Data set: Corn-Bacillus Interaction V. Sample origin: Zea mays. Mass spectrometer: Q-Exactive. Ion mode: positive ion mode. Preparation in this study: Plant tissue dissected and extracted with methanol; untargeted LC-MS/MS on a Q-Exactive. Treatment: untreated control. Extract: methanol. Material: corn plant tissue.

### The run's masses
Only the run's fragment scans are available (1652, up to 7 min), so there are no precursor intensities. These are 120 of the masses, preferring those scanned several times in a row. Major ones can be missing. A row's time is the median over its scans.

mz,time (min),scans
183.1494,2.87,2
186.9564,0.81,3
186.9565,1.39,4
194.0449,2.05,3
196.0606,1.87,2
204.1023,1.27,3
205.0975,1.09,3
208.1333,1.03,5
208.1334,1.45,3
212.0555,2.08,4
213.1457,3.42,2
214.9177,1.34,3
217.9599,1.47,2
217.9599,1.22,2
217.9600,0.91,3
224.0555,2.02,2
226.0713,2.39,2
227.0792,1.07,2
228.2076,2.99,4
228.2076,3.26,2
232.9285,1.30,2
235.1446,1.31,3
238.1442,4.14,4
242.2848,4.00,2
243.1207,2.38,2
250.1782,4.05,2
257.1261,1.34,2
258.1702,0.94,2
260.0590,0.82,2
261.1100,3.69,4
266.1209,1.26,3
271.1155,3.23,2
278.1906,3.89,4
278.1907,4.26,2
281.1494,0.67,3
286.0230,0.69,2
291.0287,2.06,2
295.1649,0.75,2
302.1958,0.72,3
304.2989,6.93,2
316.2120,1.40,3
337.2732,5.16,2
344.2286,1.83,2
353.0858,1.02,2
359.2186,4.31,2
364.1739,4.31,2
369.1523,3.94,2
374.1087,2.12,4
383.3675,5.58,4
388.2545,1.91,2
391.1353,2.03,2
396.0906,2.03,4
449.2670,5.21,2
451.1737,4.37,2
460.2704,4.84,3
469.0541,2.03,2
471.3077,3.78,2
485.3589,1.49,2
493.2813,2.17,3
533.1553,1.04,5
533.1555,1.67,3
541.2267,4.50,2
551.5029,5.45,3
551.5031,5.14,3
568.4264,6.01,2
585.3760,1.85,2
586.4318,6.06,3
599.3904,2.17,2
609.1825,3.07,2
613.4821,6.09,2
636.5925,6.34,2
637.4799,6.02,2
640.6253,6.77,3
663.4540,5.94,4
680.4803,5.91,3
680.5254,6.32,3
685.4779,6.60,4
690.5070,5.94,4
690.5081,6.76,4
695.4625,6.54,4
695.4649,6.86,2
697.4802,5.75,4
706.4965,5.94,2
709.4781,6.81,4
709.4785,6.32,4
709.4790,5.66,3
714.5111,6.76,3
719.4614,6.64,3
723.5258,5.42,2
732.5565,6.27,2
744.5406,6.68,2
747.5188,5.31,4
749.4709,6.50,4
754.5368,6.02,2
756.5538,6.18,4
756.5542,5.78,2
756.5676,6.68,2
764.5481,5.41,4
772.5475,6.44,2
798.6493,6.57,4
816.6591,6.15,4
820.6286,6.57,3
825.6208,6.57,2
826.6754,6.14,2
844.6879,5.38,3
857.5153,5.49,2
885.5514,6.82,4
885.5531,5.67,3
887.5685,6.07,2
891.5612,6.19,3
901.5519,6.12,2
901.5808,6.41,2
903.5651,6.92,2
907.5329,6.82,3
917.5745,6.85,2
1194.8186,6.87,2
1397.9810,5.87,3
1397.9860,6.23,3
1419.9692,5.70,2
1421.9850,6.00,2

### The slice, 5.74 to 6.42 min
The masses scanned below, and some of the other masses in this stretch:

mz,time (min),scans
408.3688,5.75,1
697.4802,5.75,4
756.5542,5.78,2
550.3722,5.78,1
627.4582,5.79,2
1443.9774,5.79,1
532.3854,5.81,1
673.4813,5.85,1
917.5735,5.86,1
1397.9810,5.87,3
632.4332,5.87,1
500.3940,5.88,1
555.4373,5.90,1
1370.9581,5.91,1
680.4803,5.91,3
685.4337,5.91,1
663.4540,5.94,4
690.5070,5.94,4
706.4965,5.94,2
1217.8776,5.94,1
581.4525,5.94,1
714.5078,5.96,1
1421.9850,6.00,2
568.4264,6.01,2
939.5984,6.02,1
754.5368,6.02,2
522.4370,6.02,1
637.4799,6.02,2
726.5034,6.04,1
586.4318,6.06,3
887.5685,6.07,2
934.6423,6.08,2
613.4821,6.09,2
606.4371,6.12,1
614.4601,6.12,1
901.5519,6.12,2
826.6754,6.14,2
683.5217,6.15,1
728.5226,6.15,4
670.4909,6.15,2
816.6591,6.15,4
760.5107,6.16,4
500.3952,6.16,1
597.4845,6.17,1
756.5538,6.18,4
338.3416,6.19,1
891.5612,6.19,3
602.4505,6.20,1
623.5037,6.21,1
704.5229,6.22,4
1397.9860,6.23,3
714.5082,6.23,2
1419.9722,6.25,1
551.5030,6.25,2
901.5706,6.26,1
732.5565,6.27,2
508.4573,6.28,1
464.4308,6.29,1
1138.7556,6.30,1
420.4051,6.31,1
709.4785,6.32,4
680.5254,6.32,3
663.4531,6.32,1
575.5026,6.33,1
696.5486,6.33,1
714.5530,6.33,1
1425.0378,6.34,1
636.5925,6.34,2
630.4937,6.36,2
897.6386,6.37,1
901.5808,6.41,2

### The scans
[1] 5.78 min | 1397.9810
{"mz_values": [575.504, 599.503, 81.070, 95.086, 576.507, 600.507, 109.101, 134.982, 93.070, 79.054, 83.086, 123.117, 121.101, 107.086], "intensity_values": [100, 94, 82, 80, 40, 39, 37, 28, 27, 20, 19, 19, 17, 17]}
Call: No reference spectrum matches. No confident formula. By mass alone: 123.117 C9H15+, 121.101 C9H13+, 109.101 C8H13+, 107.086 C8H11+, 95.086 C7H11+, 93.070 C7H9+, 83.086 C6H11+, 81.070 C6H9+, 79.054 C6H7+.

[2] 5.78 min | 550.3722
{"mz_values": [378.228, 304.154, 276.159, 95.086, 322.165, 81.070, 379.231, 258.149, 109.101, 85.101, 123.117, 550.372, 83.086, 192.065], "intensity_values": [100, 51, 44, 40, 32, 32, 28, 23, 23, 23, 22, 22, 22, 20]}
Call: Ion formula probably C31H52NO7+. A better scan would help confirm this.
Peak assignments: 550.372 C31H52NO7+ (precursor); 378.228 C21H32NO5+; 322.165 C17H24NO5+; 304.154 C17H22NO4+; 276.159 C16H22NO3+; 258.149 C16H20NO2+; 192.065 C10H10NO3+; 123.117 C9H15+; 109.101 C8H13+; 95.086 C7H11+; 85.101 C6H13+; 83.086 C6H11+; 81.070 C6H9+

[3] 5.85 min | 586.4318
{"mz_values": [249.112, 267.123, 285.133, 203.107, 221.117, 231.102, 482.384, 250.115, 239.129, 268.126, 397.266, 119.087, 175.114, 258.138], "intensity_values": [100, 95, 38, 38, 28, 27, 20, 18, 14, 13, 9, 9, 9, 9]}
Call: Ion formula probably C32H60NO8+.
Peak assignments: 482.384 C28H52NO5+; 285.133 C14H21O6+; 267.123 C14H19O5+; 249.112 C14H17O4+; 239.129 C13H19O4+; 231.102 C14H15O3+; 221.117 C13H17O3+; 203.107 C13H15O2+

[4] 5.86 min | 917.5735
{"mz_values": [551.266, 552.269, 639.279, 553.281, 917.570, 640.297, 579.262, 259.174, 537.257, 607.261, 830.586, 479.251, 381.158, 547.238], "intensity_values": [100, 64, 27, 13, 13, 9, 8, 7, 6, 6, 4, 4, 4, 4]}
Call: Ion formula probably C56H77N4O7+.
Structure candidates for C56H76N4O7 [M+H]+, most likely first: C=Cc1c(C)c2cc3nc(c4c5nc(cc6[nH]c(cc1[nH]2)c(C)c6CC)C(C)=C5C(=O)OC4(OC)C(=O)OC)C(CCC(=O)OCC=C(C)CCCC(C)CCCC(C)CCCC(C)C)C3C: 17%; C=Cc1c2[nH]c(c1C)C=C1N=C(C(=C(O)C(=O)OC)C3=NC(=CC4=NC(=C2)C(C)=C4CC)C(C)=C3C(=O)OC)C(CCC(=O)OCC=C(C)CCCC(C)CCCC(C)CCCC(C)C)C1C: 6%; something else: 77%
Peak assignments: 917.570 C56H77N4O7+ (precursor); 639.279 C36H39N4O7+; 579.262 C34H35N4O5+; 553.281 C33H37N4O4+; 552.269 C30H38N3O7+; 551.266 C33H35N4O4+; 537.257 C30H37N2O7+

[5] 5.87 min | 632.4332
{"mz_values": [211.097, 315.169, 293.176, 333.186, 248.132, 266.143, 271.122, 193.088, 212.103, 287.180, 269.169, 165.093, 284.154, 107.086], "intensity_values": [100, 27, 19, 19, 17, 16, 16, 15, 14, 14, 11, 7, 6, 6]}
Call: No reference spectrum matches. No confident formula. By mass alone: 107.086 C8H11+.

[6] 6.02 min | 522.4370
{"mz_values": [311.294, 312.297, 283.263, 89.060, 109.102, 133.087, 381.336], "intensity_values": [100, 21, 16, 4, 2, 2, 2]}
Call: Composition C28H60NO7+; not identified further. Some main peaks are unassigned, so the spectrum may be mixed.

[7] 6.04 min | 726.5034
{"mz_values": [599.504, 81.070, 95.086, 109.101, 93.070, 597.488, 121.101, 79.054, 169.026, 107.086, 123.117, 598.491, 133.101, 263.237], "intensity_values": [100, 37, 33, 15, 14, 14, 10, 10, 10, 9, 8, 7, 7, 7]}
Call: Ion formula probably C38H74NNaO8P+. This ion alone may not settle the call.
Peak assignments: 598.491 C33H70NNaO4P+; 263.237 C18H31O+; 133.101 C10H13+; 123.117 C9H15+; 121.101 C9H13+; 109.101 C8H13+; 107.086 C8H11+; 95.086 C7H11+; 93.070 C7H9+; 81.070 C6H9+; 79.054 C6H7+

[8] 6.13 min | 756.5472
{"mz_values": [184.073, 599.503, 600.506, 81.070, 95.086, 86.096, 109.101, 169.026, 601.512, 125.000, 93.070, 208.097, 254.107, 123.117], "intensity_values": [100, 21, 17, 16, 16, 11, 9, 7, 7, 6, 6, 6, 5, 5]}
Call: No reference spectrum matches. Candidate ion formulas, none certain: C42H80NO6P2+, score 0.35. By mass alone: 123.117 C9H15+, 109.101 C8H13+, 95.086 C7H11+, 93.070 C7H9+, 86.096 C5H12N+, 81.070 C6H9+.

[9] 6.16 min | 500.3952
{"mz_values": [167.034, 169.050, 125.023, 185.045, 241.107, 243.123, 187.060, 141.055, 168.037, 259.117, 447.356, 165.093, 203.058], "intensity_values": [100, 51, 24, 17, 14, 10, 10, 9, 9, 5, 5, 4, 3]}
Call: Ion formula probably C28H54NO6+.
Peak assignments: 259.117 C12H19O6+; 243.123 C12H19O5+; 241.107 C12H17O5+; 187.060 C8H11O5+; 185.045 C8H9O5+; 169.050 C8H9O4+; 167.034 C8H7O4+; 141.055 C7H9O3+; 125.023 C6H5O3+

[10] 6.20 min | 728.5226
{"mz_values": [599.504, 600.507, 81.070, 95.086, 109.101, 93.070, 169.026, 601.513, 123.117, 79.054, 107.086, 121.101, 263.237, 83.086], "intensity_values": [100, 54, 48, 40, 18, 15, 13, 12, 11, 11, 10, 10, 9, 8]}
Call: [M+NH4]+ of C40H71O8P; probably CCCCCC=CCC=CCCCCCCCC(=O)OCC(COP(=O)(O)OC)OC(=O)CCCCCCCC=CCC=CCCCCC or a near isomer.
Peak assignments: 599.504 C39H67O4+; 263.237 C18H31O+; 169.026 C4H10O5P+; 123.117 C9H15+; 121.101 C9H13+; 109.101 C8H13+; 107.086 C8H11+; 95.086 C7H11+; 93.070 C7H9+; 83.086 C6H11+; 81.070 C6H9+; 79.054 C6H7+

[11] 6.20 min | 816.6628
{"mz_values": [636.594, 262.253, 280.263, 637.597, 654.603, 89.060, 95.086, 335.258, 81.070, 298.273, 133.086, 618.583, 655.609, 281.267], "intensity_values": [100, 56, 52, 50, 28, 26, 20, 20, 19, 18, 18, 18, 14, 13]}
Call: Ion C46H90NO10+, likely [M+H]+ of C46H89NO10; structure open.
Peak assignments: 654.603 C40H80NO5+; 636.594 C40H78NO4+; 618.583 C40H76NO3+; 335.258 C21H35O3+; 298.273 C18H36NO2+; 280.263 C18H34NO+; 262.253 C18H32N+; 95.086 C7H11+; 81.070 C6H9+

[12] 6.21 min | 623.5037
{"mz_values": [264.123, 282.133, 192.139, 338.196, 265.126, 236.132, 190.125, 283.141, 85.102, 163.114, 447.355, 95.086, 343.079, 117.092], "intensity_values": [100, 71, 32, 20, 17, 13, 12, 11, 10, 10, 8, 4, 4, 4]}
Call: Composition C39H68NaO4+; not identified further. This ion alone may not settle the call. Some main peaks are unassigned, so the spectrum may be mixed.

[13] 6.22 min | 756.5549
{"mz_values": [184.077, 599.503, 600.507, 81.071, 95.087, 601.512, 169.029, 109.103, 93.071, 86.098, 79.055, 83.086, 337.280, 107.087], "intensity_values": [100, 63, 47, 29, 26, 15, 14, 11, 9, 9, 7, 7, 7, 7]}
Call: [M+H]+ of C42H78NO8P; a weak lead is PE-NMe(16:1(9Z)/20:2(11Z,14Z)), CCCCCC=CCC=CCCCCCCCCCC(=O)OC(COC(=O)CCCCCCCC=CCCCCCC)COP(=O)(O)OCCNC or something close to it. Class: Glycerophospholipids.
Peak assignments: 599.503 C39H67O4+; 184.077 C12H10NO+; 83.086 C6H11+

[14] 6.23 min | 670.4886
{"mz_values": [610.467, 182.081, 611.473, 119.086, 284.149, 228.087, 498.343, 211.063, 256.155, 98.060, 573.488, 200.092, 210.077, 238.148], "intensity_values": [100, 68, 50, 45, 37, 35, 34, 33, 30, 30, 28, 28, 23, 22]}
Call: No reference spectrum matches. No confident formula. Mass differences fit C2H4O2 to 610.467. By mass alone: 119.086 C9H11+.

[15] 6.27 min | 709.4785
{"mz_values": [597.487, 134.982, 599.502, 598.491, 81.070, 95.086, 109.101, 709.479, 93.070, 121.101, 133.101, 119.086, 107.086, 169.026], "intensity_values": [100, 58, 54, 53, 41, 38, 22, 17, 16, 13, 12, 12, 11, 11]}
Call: Composition C38H71NaO8P+; not identified further. Class: Glycerophospholipids.
Peak assignments: 709.479 C38H71NaO8P+ (precursor); 599.502 C37H68NaO4+; 598.491 C37H67NaO4+•; 134.982 CH5NaO4P+; 133.101 C10H13+; 121.101 C9H13+; 119.086 C9H11+; 109.101 C8H13+; 107.086 C8H11+; 95.086 C7H11+; 93.070 C7H9+; 81.070 C6H9+

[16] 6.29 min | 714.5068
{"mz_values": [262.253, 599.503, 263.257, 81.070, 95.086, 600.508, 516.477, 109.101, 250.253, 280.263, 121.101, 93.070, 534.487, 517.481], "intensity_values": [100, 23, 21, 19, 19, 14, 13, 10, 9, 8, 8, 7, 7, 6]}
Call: Composition C39H73NO8P+; not identified further. Class: Glycerophospholipids. A better scan would help confirm this.
Peak assignments: 534.487 C34H64NO3+; 516.477 C34H62NO2+; 280.263 C18H34NO+; 262.253 C18H32N+; 250.253 C17H32N+; 121.101 C9H13+; 109.101 C8H13+; 95.086 C7H11+; 93.070 C7H9+; 81.070 C6H9+

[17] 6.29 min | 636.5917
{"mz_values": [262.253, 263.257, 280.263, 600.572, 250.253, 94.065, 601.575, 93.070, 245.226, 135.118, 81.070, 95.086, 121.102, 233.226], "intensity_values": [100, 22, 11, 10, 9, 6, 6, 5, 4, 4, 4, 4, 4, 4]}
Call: Tentatively the lipid Cer 40:2;O3 (C40H77NO4, [M+H]+).
Peak assignments: 600.572 C40H74NO2+ loss of 2 H2O; 280.263 C18H34NO+; 262.253 C18H32N+; 250.253 C17H32N+; 245.226 C18H29+; 95.086 C7H11+; 94.065 C6H8N+; 93.070 C7H9+; 81.070 C6H9+

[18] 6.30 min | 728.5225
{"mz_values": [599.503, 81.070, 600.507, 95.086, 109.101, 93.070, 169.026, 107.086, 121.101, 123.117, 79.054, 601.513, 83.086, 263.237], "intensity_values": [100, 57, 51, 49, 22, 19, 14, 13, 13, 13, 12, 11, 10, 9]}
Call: [M+NH4]+ of C40H71O8P; probably CCCCCC=CCC=CCCCCCCCC(=O)OCC(COP(=O)(O)OC)OC(=O)CCCCCCCC=CCC=CCCCCC or a near isomer.
Peak assignments: 599.503 C39H67O4+; 263.237 C18H31O+; 169.026 C4H10O5P+; 123.117 C9H15+; 121.101 C9H13+; 109.101 C8H13+; 107.086 C8H11+; 95.086 C7H11+; 93.070 C7H9+; 83.086 C6H11+; 81.070 C6H9+; 79.054 C6H7+

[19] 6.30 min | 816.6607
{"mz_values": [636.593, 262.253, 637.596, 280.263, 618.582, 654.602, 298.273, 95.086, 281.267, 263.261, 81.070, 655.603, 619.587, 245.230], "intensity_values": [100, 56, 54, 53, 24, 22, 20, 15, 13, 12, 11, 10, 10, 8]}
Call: Ion C46H90NO10+, likely [M+H]+ of C46H89NO10; structure open.
Peak assignments: 654.602 C40H80NO5+; 636.593 C40H78NO4+; 618.582 C40H76NO3+; 298.273 C18H36NO2+; 280.263 C18H34NO+; 262.253 C18H32N+; 95.086 C7H11+; 81.070 C6H9+

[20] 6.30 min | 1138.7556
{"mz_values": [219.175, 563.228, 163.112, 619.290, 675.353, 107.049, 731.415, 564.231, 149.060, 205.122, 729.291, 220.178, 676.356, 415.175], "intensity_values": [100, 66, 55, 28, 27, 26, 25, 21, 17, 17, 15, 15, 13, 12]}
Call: Ion formula probably C69H104NO12+.
Structure candidates for C69H100O12 [M+NH4]+, most likely first: CC(C)(C)c1cc(CCC(=O)OC(OC(=O)CCc2cc(C(C)(C)C)c(O)c(C(C)(C)C)c2)(OC(=O)CCc2cc(C(C)(C)C)c(O)c(C(C)(C)C)c2)OC(=O)CCc2cc(C(C)(C)C)c(O)c(C(C)(C)C)c2)cc(C(C)(C)C)c1O: 11%; CC(C)(C)c1cc(CCC(=O)OCC(COC(=O)CCc2cc(C(C)(C)C)c(O)c(C(C)(C)C)c2)(COC(=O)CCc2cc(C(C)(C)C)c(O)c(C(C)(C)C)c2)COC(=O)CCc2cc(C(C)(C)C)c(O)c(C(C)(C)C)c2)ccc1O: 9%; something else: 80%
Peak assignments: 731.415 C44H59O9+; 729.291 C41H45O12+; 675.353 C40H51O9+; 415.175 C23H27O7+; 219.175 C15H23O+; 205.122 C13H17O2+; 163.112 C11H15O+; 149.060 C9H9O2+; 107.049 C7H7O+

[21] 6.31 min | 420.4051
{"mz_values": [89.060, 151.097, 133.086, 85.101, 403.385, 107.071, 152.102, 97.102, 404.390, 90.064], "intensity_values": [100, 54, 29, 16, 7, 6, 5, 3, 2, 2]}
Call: [M+NH4]+ of C24H50O4; a weak lead is 2-[2-(2-octadecoxyethoxy)ethoxy]ethanol, CCCCCCCCCCCCCCCCCCOCCOCCOCCO or something close to it. Class: Organooxygen compounds.
Peak assignments: 151.097 C6H15O4+; 107.071 C4H11O3+; 85.101 C6H13+

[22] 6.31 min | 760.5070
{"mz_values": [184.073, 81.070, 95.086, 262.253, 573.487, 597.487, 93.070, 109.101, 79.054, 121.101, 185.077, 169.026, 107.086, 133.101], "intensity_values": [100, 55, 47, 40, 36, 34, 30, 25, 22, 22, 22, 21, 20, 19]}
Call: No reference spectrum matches. No confident formula. By mass alone: 133.101 C10H13+, 121.101 C9H13+, 109.101 C8H13+, 107.086 C8H11+, 95.086 C7H11+, 93.070 C7H9+, 81.070 C6H9+, 79.054 C6H7+.

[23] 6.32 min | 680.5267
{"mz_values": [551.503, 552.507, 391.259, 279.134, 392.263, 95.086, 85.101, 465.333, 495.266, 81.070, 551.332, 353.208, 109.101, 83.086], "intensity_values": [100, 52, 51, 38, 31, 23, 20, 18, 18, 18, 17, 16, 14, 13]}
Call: [M+NH4]+ of C36H71O8P; probably CCCCCCCCCCCCCCCC(=O)OCC(COP(=O)(O)OC)OC(=O)CCCCCCCCCCCCCCC or a near isomer. A better scan would help confirm this.
Structure candidates for C36H71O8P [M+NH4]+, most likely first: CCCCCCCCCCCCCCCC(=O)OCC(COP(=O)(O)OC)OC(=O)CCCCCCCCCCCCCCC: 42%; CCCCCCCCCCCCCCCCC(=O)OC(COC(=O)CCCCCCCCCCCCCC)COP(=O)(O)OC: 3%; something else: 55%
Peak assignments: 551.503 C35H67O4+; 465.333 C24H50O6P+; 391.259 C20H40O5P+; 353.208 C16H34O6P+; 109.101 C8H13+; 95.086 C7H11+; 85.101 C6H13+; 83.086 C6H11+; 81.070 C6H9+

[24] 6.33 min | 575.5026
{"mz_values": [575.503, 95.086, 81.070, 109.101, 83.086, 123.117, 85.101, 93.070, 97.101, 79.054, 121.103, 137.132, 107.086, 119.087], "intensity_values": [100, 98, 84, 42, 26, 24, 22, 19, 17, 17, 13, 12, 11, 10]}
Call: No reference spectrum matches. Candidate ion formulas, none certain: C37H67O4+, score 0.49. By mass alone: 137.132 C10H17+, 123.117 C9H15+, 109.101 C8H13+, 107.086 C8H11+, 97.101 C7H13+, 95.086 C7H11+, 93.070 C7H9+, 85.101 C6H13+, 83.086 C6H11+, 81.070 C6H9+, 79.054 C6H7+.

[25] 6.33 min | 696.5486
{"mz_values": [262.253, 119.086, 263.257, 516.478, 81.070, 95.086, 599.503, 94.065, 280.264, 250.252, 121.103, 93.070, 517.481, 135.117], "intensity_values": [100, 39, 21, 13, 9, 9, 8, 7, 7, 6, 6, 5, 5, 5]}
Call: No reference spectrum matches. No confident formula. By mass alone: 135.117 C10H15+, 119.086 C9H11+, 95.086 C7H11+, 94.065 C6H8N+, 93.070 C7H9+, 81.070 C6H9+.

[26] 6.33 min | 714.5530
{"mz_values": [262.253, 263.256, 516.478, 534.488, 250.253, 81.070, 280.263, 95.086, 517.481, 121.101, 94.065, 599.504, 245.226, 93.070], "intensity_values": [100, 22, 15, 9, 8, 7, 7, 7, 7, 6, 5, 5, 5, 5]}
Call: Tentatively the lipid HexCer 34:2;O3 (C40H75NO9, [M+H]+).
Peak assignments: 599.504 C39H67O4+; 534.488 C34H64NO3+; 516.478 C34H62NO2+; 280.263 C18H34NO+; 262.253 C18H32N+; 250.253 C17H32N+; 245.226 C18H29+; 121.101 C9H13+; 95.086 C7H11+; 94.065 C6H8N+; 93.070 C7H9+; 81.070 C6H9+

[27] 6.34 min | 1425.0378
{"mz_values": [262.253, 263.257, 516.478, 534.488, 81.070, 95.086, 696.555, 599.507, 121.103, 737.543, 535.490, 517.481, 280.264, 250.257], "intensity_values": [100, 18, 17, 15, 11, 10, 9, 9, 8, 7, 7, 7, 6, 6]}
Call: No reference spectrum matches. No confident formula. By mass alone: 95.086 C7H11+, 81.070 C6H9+.

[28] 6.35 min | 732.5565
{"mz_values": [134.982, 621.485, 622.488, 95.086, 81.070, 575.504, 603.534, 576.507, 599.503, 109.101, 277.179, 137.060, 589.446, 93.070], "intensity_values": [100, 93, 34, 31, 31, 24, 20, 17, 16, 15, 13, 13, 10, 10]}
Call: Ion formula probably C40H79NO8P+.
Peak assignments: 621.485 C34H70O7P+; 603.534 C39H71O4+; 599.503 C39H67O4+; 575.504 C37H67O4+; 277.179 C17H25O3+; 137.060 C8H9O2+; 109.101 C8H13+; 95.086 C7H11+; 93.070 C7H9+; 81.070 C6H9+

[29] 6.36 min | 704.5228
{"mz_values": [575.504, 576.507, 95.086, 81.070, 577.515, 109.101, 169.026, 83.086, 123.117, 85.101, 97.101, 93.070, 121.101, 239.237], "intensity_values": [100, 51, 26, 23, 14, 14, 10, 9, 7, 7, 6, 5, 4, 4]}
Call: Ion C38H75NO8P+, likely [M+NH4]+ of C38H71O8P; structure open. Class: Glycerophospholipids.
Peak assignments: 575.504 C37H67O4+; 239.237 C16H31O+; 169.026 C4H10O5P+; 123.117 C9H15+; 121.101 C9H13+; 109.101 C8H13+; 97.101 C7H13+; 95.086 C7H11+; 93.070 C7H9+; 85.101 C6H13+; 83.086 C6H11+; 81.070 C6H9+

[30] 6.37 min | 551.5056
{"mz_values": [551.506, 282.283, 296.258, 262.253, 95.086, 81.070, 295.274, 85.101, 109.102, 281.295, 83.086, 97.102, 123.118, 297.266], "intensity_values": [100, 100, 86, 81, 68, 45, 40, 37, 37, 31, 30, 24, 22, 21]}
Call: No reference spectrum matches. No confident formula. By mass alone: 97.102 C7H13+, 95.086 C7H11+, 85.101 C6H13+, 83.086 C6H11+, 81.070 C6H9+.

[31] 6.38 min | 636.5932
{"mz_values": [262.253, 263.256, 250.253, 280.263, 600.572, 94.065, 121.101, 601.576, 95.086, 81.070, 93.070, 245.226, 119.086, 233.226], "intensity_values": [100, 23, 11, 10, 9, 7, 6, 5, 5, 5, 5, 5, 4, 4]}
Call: Tentatively the lipid Cer 40:2;O3 (C40H77NO4, [M+H]+).
Peak assignments: 600.572 C40H74NO2+ loss of 2 H2O; 280.263 C18H34NO+; 262.253 C18H32N+; 250.253 C17H32N+; 245.226 C18H29+; 233.226 C17H29+; 121.101 C9H13+; 119.086 C9H11+; 95.086 C7H11+; 94.065 C6H8N+; 93.070 C7H9+; 81.070 C6H9+

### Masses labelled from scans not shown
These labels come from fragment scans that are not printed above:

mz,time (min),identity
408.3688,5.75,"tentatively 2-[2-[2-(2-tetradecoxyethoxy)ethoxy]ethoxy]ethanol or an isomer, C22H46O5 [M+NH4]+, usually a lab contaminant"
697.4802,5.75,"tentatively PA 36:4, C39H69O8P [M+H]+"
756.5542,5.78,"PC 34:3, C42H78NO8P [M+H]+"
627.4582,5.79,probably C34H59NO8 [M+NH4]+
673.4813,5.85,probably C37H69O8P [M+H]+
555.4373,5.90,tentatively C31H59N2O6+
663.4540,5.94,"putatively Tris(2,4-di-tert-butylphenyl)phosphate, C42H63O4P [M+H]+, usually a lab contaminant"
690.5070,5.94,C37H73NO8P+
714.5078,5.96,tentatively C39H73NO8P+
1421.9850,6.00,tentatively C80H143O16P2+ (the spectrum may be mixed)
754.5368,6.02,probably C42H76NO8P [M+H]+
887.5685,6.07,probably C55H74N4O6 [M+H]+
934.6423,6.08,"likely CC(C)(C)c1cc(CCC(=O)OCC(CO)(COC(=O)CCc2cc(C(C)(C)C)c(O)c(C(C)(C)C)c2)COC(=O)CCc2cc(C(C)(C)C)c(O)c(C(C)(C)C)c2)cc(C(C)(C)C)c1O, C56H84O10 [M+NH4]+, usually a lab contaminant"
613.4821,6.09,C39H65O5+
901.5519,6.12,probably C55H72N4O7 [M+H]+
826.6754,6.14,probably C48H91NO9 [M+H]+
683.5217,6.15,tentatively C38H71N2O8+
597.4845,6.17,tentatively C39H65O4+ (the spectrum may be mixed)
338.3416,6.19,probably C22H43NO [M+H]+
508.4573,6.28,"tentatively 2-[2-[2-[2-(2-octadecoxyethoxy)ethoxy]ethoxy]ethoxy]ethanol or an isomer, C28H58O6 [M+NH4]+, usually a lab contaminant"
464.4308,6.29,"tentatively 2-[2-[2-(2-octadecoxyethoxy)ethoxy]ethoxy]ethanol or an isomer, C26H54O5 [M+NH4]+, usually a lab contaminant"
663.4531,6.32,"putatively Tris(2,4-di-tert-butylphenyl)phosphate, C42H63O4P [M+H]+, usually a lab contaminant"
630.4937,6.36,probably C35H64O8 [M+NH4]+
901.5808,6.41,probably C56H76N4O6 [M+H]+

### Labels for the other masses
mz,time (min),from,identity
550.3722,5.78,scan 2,tentatively C31H52NO7+
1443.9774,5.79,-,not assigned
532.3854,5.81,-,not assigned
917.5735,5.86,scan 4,tentatively C56H77N4O7+
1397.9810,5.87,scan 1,not assigned
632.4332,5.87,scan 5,not assigned
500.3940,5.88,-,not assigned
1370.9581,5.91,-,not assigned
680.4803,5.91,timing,"probably [M+NH4]+ of the molecule that gives 663.4540 (putatively Tris(2,4-di-tert-butylphenyl)phosphate), usually a lab contaminant"
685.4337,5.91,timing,"probably [M+Na]+ of the molecule that gives 663.4540 (putatively Tris(2,4-di-tert-butylphenyl)phosphate), usually a lab contaminant"
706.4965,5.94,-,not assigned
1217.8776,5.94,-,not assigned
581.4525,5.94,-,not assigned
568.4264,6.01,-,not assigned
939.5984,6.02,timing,"probably [M+Na]+ of the molecule that gives 934.6423 (C56H84O10), usually a lab contaminant"
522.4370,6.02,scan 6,probably C28H60NO7+ (the spectrum may be mixed)
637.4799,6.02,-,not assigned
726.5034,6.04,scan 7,tentatively C38H74NNaO8P+
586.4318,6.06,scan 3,tentatively C32H60NO8+
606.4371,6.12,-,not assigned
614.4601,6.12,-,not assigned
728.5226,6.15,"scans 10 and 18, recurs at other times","likely CCCCCC=CCC=CCCCCCCCC(=O)OCC(COP(=O)(O)OC)OC(=O)CCCCCCCC=CCC=CCCCCC or an isomer, C40H71O8P [M+NH4]+ (perhaps background, or a peak's tail)"
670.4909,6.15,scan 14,not assigned
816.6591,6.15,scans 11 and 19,probably C46H89NO10 [M+H]+
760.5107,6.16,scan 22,not assigned
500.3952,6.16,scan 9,tentatively C28H54NO6+
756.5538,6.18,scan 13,"tentatively PE-NMe(16:1(9Z)/20:2(11Z,14Z)) or an isomer, C42H78NO8P [M+H]+"
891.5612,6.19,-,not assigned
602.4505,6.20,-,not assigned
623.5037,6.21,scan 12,probably C39H68NaO4+ (the spectrum may be mixed)
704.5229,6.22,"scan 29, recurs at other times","probably C38H71O8P [M+NH4]+ (perhaps background, or a peak's tail)"
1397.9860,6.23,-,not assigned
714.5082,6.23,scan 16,probably C39H73NO8P+
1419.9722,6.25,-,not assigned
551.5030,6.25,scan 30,not assigned
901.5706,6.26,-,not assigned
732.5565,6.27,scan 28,tentatively C40H79NO8P+
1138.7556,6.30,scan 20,tentatively C69H104NO12+
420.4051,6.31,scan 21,"tentatively 2-[2-(2-octadecoxyethoxy)ethoxy]ethanol or an isomer, C24H50O4 [M+NH4]+, usually a lab contaminant"
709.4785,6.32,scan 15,C38H71NaO8P+
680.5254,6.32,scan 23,"likely CCCCCCCCCCCCCCCC(=O)OCC(COP(=O)(O)OC)OC(=O)CCCCCCCCCCCCCCC or an isomer, C36H71O8P [M+NH4]+"
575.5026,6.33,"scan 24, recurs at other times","not assigned (perhaps background, or a peak's tail)"
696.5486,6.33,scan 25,not assigned
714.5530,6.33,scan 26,"tentatively HexCer 34:2;O3, C40H75NO9 [M+H]+"
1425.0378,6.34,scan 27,not assigned
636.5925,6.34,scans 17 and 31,"tentatively Cer 40:2;O3, C40H77NO4 [M+H]+"
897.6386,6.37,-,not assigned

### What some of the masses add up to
- At 5.94 min, 3 masses probably come from one molecule, putatively Tris(2,4-di-tert-butylphenyl)phosphate (C42H63O4P), usually a lab contaminant: 663.4540 [M+H]+, 685.4337 [M+Na]+ and 680.4803 [M+NH4]+.
- At 6.08 min, 2 masses probably come from one molecule, likely CC(C)(C)c1cc(CCC(=O)OCC(CO)(COC(=O)CCc2cc(C(C)(C)C)c(O)c(C(C)(C)C)c2)COC(=O)CCc2cc(C(C)(C)C)c(O)c(C(C)(C)C)c2)cc(C(C)(C)C)c1O (C56H84O10), usually a lab contaminant: 934.6423 [M+NH4]+ and 939.5984 [M+Na]+.